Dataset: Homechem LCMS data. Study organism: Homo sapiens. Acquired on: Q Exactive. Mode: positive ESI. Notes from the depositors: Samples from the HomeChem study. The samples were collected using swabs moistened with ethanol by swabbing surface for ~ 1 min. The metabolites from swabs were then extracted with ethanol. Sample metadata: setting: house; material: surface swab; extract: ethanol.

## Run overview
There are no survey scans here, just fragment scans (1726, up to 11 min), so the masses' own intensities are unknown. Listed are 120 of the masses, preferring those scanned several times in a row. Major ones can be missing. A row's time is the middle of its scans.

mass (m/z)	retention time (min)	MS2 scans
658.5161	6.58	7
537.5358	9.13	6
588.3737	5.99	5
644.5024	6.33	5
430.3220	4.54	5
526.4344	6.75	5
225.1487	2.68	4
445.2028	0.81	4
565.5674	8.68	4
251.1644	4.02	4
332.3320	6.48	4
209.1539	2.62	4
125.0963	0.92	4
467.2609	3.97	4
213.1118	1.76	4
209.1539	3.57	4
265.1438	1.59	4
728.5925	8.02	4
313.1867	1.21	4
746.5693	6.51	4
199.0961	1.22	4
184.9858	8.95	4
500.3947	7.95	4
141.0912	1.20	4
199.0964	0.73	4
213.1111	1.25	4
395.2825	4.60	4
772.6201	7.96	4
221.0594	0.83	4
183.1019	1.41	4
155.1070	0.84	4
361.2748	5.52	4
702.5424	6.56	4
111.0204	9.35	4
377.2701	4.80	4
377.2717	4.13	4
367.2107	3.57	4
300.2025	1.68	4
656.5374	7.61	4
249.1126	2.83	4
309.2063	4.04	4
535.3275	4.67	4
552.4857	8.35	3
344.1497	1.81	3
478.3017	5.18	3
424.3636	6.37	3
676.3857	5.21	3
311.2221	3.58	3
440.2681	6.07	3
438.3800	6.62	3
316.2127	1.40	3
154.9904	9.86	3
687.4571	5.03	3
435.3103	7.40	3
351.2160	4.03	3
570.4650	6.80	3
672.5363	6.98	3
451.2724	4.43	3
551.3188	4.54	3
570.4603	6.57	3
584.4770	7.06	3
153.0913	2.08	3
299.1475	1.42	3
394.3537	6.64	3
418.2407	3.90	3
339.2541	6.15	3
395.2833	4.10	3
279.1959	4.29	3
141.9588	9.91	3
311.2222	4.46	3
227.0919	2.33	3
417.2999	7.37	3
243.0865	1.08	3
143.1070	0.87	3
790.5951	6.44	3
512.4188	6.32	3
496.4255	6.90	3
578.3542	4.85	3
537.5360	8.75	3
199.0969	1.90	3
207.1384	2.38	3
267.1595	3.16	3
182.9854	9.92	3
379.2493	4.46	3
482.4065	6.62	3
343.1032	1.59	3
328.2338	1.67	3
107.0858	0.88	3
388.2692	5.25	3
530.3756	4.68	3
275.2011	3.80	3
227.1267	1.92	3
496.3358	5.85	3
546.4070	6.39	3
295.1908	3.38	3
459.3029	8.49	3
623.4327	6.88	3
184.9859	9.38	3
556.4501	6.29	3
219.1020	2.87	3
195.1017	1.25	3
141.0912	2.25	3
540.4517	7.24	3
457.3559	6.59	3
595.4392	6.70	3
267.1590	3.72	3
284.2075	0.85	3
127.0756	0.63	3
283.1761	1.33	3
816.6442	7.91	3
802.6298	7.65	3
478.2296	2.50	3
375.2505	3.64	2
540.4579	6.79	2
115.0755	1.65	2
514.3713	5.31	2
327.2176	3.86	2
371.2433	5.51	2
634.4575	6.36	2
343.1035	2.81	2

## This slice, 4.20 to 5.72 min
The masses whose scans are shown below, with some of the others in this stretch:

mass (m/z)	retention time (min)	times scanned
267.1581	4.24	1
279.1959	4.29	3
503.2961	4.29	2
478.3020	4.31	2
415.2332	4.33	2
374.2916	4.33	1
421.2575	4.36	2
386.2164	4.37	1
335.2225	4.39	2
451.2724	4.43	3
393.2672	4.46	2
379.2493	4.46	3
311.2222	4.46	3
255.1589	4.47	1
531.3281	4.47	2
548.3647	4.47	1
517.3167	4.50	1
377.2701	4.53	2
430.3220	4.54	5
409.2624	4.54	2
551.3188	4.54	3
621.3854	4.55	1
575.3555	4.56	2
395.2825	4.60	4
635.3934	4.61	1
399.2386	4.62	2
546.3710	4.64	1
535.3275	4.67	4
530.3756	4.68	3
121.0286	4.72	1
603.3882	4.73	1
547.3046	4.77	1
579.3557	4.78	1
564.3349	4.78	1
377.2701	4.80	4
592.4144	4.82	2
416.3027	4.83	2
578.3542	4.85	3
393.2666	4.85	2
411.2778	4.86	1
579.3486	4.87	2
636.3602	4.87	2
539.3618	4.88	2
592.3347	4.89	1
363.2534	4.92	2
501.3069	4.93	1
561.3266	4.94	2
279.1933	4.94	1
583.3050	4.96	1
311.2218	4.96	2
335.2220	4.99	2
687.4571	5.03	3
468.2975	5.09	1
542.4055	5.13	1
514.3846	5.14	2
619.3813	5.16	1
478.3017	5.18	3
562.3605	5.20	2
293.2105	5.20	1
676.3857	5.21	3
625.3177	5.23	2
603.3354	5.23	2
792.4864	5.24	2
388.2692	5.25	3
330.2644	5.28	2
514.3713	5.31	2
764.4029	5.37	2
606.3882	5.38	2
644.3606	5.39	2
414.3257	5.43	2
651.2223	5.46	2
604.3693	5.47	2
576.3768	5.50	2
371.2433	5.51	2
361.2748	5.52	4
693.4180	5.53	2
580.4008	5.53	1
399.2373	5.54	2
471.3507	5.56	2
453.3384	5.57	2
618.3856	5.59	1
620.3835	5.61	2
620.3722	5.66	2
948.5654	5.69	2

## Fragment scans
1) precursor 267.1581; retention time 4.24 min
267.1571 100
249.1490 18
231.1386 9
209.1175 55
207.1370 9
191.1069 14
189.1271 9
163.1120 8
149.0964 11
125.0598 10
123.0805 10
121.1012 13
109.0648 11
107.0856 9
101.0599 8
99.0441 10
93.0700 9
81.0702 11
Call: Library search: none. No confident formula. Mass differences fit C2H4O2 to 207.1370. Low-mass fragments fit 163.1120 C11H15O+, 149.0964 C10H13O+, 125.0598 C7H9O2+, 123.0805 C8H11O+, 109.0648 C7H9O+, 107.0856 C8H11+, 101.0599 C5H9O2+, 99.0441 C5H7O2+, 93.0700 C7H9+, 81.0702 C6H9+.

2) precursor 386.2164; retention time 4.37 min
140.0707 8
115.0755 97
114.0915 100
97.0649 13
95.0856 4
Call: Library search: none. No confident formula. Low-mass fragments fit 140.0707 C7H10NO2+, 115.0755 C6H11O2+, 114.0915 C6H12NO+, 97.0649 C6H9O+.

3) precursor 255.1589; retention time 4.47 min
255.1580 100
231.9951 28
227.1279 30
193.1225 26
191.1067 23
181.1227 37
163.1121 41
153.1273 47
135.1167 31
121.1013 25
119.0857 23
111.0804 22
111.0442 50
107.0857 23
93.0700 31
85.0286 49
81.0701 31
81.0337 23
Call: Ion formula probably C14H23O4+. (p = 0.78).
Fragment ions: 255.1580: C14H23O4+ (precursor) | 227.1279: C12H19O4+ (loss of C2H4) | 193.1225: C12H17O2+ (loss of C2H6O2) | 191.1067: C12H15O2+ | 181.1227: C11H17O2+ (loss of C3H6O2) | 163.1121: C11H15O+ (loss of C3H8O3) | 153.1273: C10H17O+ | 135.1167: C10H15+ | 119.0857: C9H11+ | 111.0804: C7H11O+ | 111.0442: C6H7O2+ | 107.0857: C8H11+ | 93.0700: C7H9+ | 85.0286: C4H5O2+ | 81.0701: C6H9+ | 81.0337: C5H5O+

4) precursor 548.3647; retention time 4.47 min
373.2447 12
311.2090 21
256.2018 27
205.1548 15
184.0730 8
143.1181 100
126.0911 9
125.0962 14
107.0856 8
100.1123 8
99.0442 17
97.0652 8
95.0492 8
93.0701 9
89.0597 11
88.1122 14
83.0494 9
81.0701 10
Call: Ion formula probably C24H54NO12+. This spectrum alone may not be enough to confirm it.

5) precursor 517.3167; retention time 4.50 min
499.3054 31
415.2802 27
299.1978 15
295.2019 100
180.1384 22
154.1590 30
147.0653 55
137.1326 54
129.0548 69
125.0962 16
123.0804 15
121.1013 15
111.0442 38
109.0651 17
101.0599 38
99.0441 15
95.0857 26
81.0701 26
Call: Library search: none. No confident formula. Mass differences fit H2O to 499.3054. Low-mass fragments fit 154.1590 C10H20N+, 147.0653 C6H11O4+, 137.1326 C10H17+, 129.0548 C6H9O3+, 123.0804 C8H11O+, 111.0442 C6H7O2+, 109.0651 C7H9O+, 101.0599 C5H9O2+, 99.0441 C5H7O2+, 95.0857 C7H11+, 81.0701 C6H9+.

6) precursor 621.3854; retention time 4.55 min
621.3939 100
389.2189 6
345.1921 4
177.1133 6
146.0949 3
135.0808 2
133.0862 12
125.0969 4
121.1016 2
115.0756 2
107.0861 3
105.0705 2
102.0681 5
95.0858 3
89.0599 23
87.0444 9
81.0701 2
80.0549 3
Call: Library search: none. No confident formula. Low-mass fragments fit 135.0808 C9H11O+, 133.0862 C6H13O3+, 115.0756 C6H11O2+, 107.0861 C8H11+, 105.0705 C8H9+, 95.0858 C7H11+, 89.0599 C4H9O2+, 87.0444 C4H7O2+, 81.0701 C6H9+. Commonly read as 133.0862 (polyethylene glycol unit), 89.0599 (polyethylene glycol unit), though other structures fit.

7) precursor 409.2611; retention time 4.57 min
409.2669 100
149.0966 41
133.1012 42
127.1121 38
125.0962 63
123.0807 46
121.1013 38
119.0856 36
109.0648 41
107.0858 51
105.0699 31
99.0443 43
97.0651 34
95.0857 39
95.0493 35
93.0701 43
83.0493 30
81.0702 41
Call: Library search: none. No confident formula. Low-mass fragments fit 149.0966 C10H13O+, 133.1012 C10H13+, 127.1121 C8H15O+, 123.0807 C8H11O+, 119.0856 C9H11+, 109.0648 C7H9O+, 107.0858 C8H11+, 105.0699 C8H9+, 99.0443 C5H7O2+, 97.0651 C6H9O+, 95.0857 C7H11+, 95.0493 C6H7O+, 93.0701 C7H9+, 83.0493 C5H7O+, 81.0702 C6H9+.

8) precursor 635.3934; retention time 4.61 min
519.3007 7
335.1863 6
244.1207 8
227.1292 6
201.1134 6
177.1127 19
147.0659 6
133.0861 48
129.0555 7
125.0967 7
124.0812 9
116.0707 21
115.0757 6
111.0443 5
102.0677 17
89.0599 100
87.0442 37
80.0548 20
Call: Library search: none. No confident formula. Low-mass fragments fit 133.0861 C6H13O3+, 116.0707 C5H10NO2+, 115.0757 C6H11O2+, 111.0443 C6H7O2+, 89.0599 C4H9O2+, 87.0442 C4H7O2+. Commonly read as 133.0861 (polyethylene glycol unit), 89.0599 (polyethylene glycol unit), though other structures fit.

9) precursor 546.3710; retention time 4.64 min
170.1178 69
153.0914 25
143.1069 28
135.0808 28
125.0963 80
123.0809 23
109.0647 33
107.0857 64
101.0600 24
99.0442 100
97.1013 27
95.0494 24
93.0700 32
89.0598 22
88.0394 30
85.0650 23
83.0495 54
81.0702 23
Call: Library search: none. Tentative formulas, best first: C32H53NO4P+, score 0.24. Low-mass fragments fit 170.1178 C9H16NO2+, 153.0914 C9H13O2+, 143.1069 C8H15O2+, 135.0808 C9H11O+, 123.0809 C8H11O+, 109.0647 C7H9O+, 107.0857 C8H11+, 101.0600 C5H9O2+, 99.0442 C5H7O2+, 97.1013 C7H13+, 95.0494 C6H7O+, 93.0700 C7H9+, 89.0598 C4H9O2+, 88.0394 C3H6NO2+, 85.0650 C5H9O+, 83.0495 C5H7O+, 81.0702 C6H9+. Commonly read as 89.0598 (polyethylene glycol unit), though other structures fit.

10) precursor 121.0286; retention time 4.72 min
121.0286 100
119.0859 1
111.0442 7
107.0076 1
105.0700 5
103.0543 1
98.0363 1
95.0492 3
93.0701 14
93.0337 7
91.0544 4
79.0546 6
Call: Composition C7H5O2+; not identified further.

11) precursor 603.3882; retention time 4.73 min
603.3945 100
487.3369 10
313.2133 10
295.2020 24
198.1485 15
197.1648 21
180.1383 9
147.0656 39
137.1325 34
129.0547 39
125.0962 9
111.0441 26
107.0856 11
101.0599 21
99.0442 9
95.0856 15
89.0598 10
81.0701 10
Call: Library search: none. No confident formula. Low-mass fragments fit 147.0656 C6H11O4+, 137.1325 C10H17+, 129.0547 C6H9O3+, 111.0441 C6H7O2+, 107.0856 C8H11+, 101.0599 C5H9O2+, 99.0442 C5H7O2+, 95.0856 C7H11+, 89.0598 C4H9O2+, 81.0701 C6H9+. Commonly read as 89.0598 (polyethylene glycol unit), though other structures fit.

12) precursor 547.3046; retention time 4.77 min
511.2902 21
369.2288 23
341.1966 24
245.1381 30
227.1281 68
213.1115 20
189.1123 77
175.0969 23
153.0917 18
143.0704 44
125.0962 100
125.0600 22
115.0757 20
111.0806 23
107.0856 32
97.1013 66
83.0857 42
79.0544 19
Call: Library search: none. Tentative formulas, best first: C34H43O6+, score 0.60. Assuming C34H43O6+: assigned ions: 369.2288 C20H33O6+, 341.1966 C18H29O6+, 245.1381 C12H21O5+, 227.1281 C12H19O4+, 189.1123 C9H17O4+, 175.0969 C8H15O4+, 153.0917 C9H13O2+, 143.0704 C7H11O3+, 125.0600 C7H9O2+, 115.0757 C6H11O2+, 111.0806 C7H11O+, 107.0856 C8H11+, 97.1013 C7H13+, 83.0857 C6H11+, 79.0544 C6H7+.

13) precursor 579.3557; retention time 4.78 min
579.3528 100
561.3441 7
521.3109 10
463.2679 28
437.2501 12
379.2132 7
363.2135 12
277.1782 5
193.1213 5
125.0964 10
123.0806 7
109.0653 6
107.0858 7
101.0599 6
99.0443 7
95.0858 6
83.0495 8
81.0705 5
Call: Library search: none. No confident formula. Mass differences fit H2O to 561.3441. Low-mass fragments fit 123.0806 C8H11O+, 109.0653 C7H9O+, 107.0858 C8H11+, 101.0599 C5H9O2+, 99.0443 C5H7O2+, 95.0858 C7H11+, 83.0495 C5H7O+, 81.0705 C6H9+.

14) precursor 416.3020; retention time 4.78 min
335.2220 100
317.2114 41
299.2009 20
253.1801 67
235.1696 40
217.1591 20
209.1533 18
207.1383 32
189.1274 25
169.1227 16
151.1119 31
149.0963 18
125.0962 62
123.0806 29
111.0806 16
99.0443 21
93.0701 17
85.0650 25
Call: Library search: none. Tentative formulas, best first: C22H42NO6+, score 0.62. Assuming C22H42NO6+: assigned product ions: 335.2220 C20H31O4+, 317.2114 C20H29O3+, 299.2009 C20H27O2+, 253.1801 C15H25O3+, 217.1591 C15H21O+, 209.1533 C13H21O2+, 207.1383 C13H19O2+, 189.1274 C13H17O+, 169.1227 C10H17O2+, 151.1119 C10H15O+, 149.0963 C10H13O+, 123.0806 C8H11O+, 111.0806 C7H11O+, 99.0443 C5H7O2+, 93.0701 C7H9+, 85.0650 C5H9O+.

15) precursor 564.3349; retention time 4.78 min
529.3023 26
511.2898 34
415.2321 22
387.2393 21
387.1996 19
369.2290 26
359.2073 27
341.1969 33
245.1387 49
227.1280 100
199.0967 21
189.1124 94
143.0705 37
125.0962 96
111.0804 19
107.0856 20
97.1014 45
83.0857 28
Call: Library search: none. No confident formula. Low-mass fragments fit 143.0705 C7H11O3+, 111.0804 C7H11O+, 107.0856 C8H11+, 97.1014 C7H13+, 83.0857 C6H11+.

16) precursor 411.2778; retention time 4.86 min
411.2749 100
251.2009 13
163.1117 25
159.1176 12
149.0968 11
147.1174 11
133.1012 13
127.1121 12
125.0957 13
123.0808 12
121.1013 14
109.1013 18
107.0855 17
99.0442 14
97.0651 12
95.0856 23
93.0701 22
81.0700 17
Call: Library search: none. Tentative formulas, best first: C23H40ClN2O2+, score 0.08. Low-mass fragments fit 163.1117 C11H15O+, 159.1176 C12H15+, 149.0968 C10H13O+, 147.1174 C11H15+, 133.1012 C10H13+, 127.1121 C8H15O+, 123.0808 C8H11O+, 109.1013 C8H13+, 107.0855 C8H11+, 99.0442 C5H7O2+, 97.0651 C6H9O+, 95.0856 C7H11+, 93.0701 C7H9+, 81.0700 C6H9+.

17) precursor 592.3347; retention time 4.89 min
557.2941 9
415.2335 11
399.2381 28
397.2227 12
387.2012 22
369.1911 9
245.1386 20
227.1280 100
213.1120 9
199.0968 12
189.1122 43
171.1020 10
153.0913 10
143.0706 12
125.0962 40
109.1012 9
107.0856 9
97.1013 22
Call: Ion formula probably C28H50NO12+.
Fragment ions: 415.2335: C21H35O8+ | 399.2381: C21H35O7+ | 397.2227: C21H33O7+ | 387.2012: C19H31O8+ | 369.1911: C19H29O7+ | 245.1386: C12H21O5+ | 227.1280: C12H19O4+ | 213.1120: C11H17O4+ | 199.0968: C10H15O4+ | 189.1122: C9H17O4+ | 171.1020: C9H15O3+ | 153.0913: C9H13O2+ | 143.0706: C7H11O3+ | 109.1012: C8H13+ | 107.0856: C8H11+ | 97.1013: C7H13+

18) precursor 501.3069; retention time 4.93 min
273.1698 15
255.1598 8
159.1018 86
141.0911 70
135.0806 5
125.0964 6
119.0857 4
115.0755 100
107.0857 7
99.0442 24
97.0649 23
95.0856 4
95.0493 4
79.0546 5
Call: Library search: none. Tentative formulas, best first: C26H45O9+, score 0.85. Assuming C26H45O9+: peaks explained: 273.1698 C14H25O5+, 255.1598 C14H23O4+, 159.1018 C8H15O3+, 141.0911 C8H13O2+, 135.0806 C9H11O+, 119.0857 C9H11+, 115.0755 C6H11O2+, 107.0857 C8H11+, 99.0442 C5H7O2+, 97.0649 C6H9O+, 95.0856 C7H11+, 95.0493 C6H7O+, 79.0546 C6H7+.

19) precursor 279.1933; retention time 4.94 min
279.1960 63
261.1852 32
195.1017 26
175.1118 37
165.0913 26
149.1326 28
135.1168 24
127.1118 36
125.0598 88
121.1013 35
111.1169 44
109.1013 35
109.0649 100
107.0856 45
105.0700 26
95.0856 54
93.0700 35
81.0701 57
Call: Ion formula probably C17H27O3+. (p = 0.80).
Fragment ions: 279.1960: C17H27O3+ (precursor) | 261.1852: C17H25O2+ (loss of H2O) | 195.1017: C11H15O3+ (loss of C6H12) | 175.1118: C12H15O+ | 165.0913: C10H13O2+ | 149.1326: C11H17+ | 135.1168: C10H15+ | 127.1118: C8H15O+ | 125.0598: C7H9O2+ | 111.1169: C8H15+ | 109.1013: C8H13+ | 109.0649: C7H9O+ | 107.0856: C8H11+ | 105.0700: C8H9+ | 95.0856: C7H11+ | 93.0700: C7H9+ | 81.0701: C6H9+

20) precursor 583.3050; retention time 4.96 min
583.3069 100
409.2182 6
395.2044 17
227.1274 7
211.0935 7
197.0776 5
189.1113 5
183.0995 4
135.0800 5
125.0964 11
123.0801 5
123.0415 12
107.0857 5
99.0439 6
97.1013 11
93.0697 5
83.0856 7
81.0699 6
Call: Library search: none. No confident formula. Low-mass fragments fit 107.0857 C8H11+, 99.0439 C5H7O2+, 97.1013 C7H13+, 93.0697 C7H9+, 83.0856 C6H11+, 81.0699 C6H9+.

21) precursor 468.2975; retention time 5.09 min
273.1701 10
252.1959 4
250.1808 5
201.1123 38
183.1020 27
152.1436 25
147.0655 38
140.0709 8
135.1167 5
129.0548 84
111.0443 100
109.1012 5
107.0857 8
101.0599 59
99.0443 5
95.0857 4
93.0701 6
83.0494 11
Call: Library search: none. Tentative formulas, best first: C25H42NO7+, score 0.43. Low-mass fragments fit 152.1436 C10H18N+, 147.0655 C6H11O4+, 140.0709 C7H10NO2+, 135.1167 C10H15+, 129.0548 C6H9O3+, 111.0443 C6H7O2+, 109.1012 C8H13+, 107.0857 C8H11+, 101.0599 C5H9O2+, 99.0443 C5H7O2+, 93.0701 C7H9+, 83.0494 C5H7O+.

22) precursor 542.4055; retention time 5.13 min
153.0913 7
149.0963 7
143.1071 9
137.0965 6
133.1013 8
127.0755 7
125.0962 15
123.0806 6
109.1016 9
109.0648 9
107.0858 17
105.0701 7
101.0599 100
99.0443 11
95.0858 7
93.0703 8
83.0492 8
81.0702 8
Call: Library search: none. Tentative formulas, best first: C30H56NO7+, score 0.84. Assuming C30H56NO7+: fragments: 153.0913 C9H13O2+, 149.0963 C10H13O+, 143.1071 C8H15O2+, 137.0965 C9H13O+, 133.1013 C10H13+, 127.0755 C7H11O2+, 123.0806 C8H11O+, 109.1016 C8H13+, 109.0648 C7H9O+, 107.0858 C8H11+, 105.0701 C8H9+, 101.0599 C5H9O2+, 99.0443 C5H7O2+, 95.0858 C7H11+, 93.0703 C7H9+, 83.0492 C5H7O+, 81.0702 C6H9+.

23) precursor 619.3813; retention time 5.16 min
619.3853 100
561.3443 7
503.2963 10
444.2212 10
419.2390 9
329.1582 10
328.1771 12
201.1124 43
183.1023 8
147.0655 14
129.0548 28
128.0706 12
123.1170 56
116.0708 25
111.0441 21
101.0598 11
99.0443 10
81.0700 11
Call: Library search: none. No confident formula. Low-mass fragments fit 147.0655 C6H11O4+, 129.0548 C6H9O3+, 128.0706 C6H10NO2+, 123.1170 C9H15+, 116.0708 C5H10NO2+, 111.0441 C6H7O2+, 101.0598 C5H9O2+, 99.0443 C5H7O2+, 81.0700 C6H9+.

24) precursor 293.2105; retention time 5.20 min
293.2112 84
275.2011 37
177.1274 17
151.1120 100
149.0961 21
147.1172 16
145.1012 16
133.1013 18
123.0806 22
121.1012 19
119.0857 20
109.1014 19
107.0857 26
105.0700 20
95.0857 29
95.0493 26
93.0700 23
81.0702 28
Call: Composition C18H29O3+; not identified further. A better scan would help confirm this. (p = 0.97).
Fragment ions: 293.2112: C18H29O3+ (precursor) | 275.2011: C18H27O2+ (loss of H2O) | 177.1274: C12H17O+ | 151.1120: C10H15O+ | 149.0961: C10H13O+ | 147.1172: C11H15+ | 145.1012: C11H13+ | 133.1013: C10H13+ | 123.0806: C8H11O+ | 119.0857: C9H11+ | 109.1014: C8H13+ | 107.0857: C8H11+ | 105.0700: C8H9+ | 95.0857: C7H11+ | 95.0493: C6H7O+ | 93.0700: C7H9+ | 81.0702: C6H9+

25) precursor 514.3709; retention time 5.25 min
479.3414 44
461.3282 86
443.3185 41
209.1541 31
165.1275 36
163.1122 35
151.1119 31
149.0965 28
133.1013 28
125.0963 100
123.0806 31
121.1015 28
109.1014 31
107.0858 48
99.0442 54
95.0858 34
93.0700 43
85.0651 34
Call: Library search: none. No confident formula. Low-mass fragments fit 165.1275 C11H17O+, 163.1122 C11H15O+, 151.1119 C10H15O+, 149.0965 C10H13O+, 133.1013 C10H13+, 123.0806 C8H11O+, 109.1014 C8H13+, 107.0858 C8H11+, 99.0442 C5H7O2+, 95.0858 C7H11+, 93.0700 C7H9+, 85.0651 C5H9O+.

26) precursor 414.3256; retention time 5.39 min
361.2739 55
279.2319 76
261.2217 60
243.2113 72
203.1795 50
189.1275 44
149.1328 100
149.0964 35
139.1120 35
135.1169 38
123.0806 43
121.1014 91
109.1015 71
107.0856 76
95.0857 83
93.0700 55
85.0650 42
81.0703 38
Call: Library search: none. No confident formula. Low-mass fragments fit 149.1328 C11H17+, 149.0964 C10H13O+, 139.1120 C9H15O+, 135.1169 C10H15+, 123.0806 C8H11O+, 109.1015 C8H13+, 107.0856 C8H11+, 95.0857 C7H11+, 93.0700 C7H9+, 85.0650 C5H9O+, 81.0703 C6H9+.

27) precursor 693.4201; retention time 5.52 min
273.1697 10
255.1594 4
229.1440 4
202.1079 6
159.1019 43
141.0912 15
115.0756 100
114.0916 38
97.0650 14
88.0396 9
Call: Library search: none. No confident formula. Low-mass fragments fit 159.1019 C8H15O3+, 141.0912 C8H13O2+, 115.0756 C6H11O2+, 114.0916 C6H12NO+, 97.0650 C6H9O+, 88.0396 C3H6NO2+.

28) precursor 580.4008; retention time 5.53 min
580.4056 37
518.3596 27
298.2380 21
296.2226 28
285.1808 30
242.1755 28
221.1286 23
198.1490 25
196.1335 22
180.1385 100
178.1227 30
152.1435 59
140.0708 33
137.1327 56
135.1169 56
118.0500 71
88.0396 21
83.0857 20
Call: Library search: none. No confident formula. Low-mass fragments fit 152.1435 C10H18N+, 140.0708 C7H10NO2+, 137.1327 C10H17+, 135.1169 C10H15+, 118.0500 C4H8NO3+, 88.0396 C3H6NO2+, 83.0857 C6H11+.

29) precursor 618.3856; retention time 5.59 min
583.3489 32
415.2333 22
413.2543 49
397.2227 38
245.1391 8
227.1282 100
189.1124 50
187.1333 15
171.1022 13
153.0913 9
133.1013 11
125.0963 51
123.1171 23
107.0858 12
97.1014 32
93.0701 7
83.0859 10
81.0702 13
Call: Ion formula probably C31H56NO11+.
Fragment ions: 583.3489: C31H51O10+ (loss of H2O + NH3) | 415.2333: C21H35O8+ | 413.2543: C22H37O7+ | 397.2227: C21H33O7+ | 245.1391: C12H21O5+ | 227.1282: C12H19O4+ | 189.1124: C9H17O4+ | 187.1333: C10H19O3+ | 171.1022: C9H15O3+ | 153.0913: C9H13O2+ | 133.1013: C10H13+ | 123.1171: C9H15+ | 107.0858: C8H11+ | 97.1014: C7H13+ | 93.0701: C7H9+ | 83.0859: C6H11+ | 81.0702: C6H9+

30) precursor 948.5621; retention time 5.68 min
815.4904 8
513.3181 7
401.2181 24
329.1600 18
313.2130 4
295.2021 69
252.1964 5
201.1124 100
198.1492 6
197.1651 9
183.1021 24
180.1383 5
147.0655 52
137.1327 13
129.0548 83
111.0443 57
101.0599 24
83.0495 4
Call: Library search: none. No confident formula. Low-mass fragments fit 147.0655 C6H11O4+, 137.1327 C10H17+, 129.0548 C6H9O3+, 111.0443 C6H7O2+, 101.0599 C5H9O2+.

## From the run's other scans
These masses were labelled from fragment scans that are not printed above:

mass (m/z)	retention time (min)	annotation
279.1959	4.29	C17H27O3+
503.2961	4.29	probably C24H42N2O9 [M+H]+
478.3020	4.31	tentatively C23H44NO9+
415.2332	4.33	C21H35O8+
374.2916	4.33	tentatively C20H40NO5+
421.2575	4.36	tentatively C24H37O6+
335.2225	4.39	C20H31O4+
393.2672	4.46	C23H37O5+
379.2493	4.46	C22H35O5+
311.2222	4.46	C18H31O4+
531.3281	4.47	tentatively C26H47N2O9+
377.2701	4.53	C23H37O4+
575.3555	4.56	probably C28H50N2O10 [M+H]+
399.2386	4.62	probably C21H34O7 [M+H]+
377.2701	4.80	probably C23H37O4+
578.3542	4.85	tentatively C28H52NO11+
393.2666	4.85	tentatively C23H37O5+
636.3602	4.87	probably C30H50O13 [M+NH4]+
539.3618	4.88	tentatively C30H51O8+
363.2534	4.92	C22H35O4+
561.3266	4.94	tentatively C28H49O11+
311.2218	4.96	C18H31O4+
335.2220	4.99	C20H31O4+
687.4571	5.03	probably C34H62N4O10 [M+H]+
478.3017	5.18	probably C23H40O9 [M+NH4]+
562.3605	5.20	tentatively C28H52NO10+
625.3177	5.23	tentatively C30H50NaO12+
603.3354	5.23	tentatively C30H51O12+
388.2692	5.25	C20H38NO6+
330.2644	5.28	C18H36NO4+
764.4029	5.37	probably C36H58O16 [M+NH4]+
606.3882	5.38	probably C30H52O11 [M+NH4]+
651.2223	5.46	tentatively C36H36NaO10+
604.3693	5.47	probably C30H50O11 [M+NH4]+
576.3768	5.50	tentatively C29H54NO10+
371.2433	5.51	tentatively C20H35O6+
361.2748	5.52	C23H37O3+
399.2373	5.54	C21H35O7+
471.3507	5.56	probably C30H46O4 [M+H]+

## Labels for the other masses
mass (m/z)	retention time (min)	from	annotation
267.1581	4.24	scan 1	unknown
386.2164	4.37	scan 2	unknown
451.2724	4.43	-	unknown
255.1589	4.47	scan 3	tentatively C14H23O4+
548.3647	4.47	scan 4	tentatively C24H54NO12+
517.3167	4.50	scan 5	unknown
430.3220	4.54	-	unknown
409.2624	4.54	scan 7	unknown
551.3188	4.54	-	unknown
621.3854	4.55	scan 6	unknown
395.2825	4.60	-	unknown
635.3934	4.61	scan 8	unknown
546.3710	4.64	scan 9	unknown
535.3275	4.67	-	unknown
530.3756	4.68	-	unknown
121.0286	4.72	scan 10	probably C7H5O2+
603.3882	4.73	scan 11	unknown
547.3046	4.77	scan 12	unknown
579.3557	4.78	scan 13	unknown
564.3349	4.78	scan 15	unknown
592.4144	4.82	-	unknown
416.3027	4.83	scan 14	unknown
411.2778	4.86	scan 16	unknown
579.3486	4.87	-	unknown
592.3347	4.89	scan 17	tentatively C28H50NO12+
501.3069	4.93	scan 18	unknown
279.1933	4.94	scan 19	tentatively C17H27O3+
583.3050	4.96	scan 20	unknown
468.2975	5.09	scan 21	unknown
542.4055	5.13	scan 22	unknown
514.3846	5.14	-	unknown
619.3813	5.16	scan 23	unknown
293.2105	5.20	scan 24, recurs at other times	probably C18H29O3+ (perhaps background, or a peak's tail)
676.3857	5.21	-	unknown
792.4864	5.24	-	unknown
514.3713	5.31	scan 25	unknown
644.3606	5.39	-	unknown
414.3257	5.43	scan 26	unknown
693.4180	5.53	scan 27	unknown
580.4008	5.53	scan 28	unknown
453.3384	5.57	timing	probably [M+H-H2O]+ of the molecule that gives 471.3507 (C30H46O4)
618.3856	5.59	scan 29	tentatively C31H56NO11+
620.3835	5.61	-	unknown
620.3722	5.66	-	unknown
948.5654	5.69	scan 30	unknown

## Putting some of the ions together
- At 5.56 min, 2 masses probably come from one molecule, C30H46O4: 471.3507 [M+H]+ and 453.3384 [M+H-H2O]+.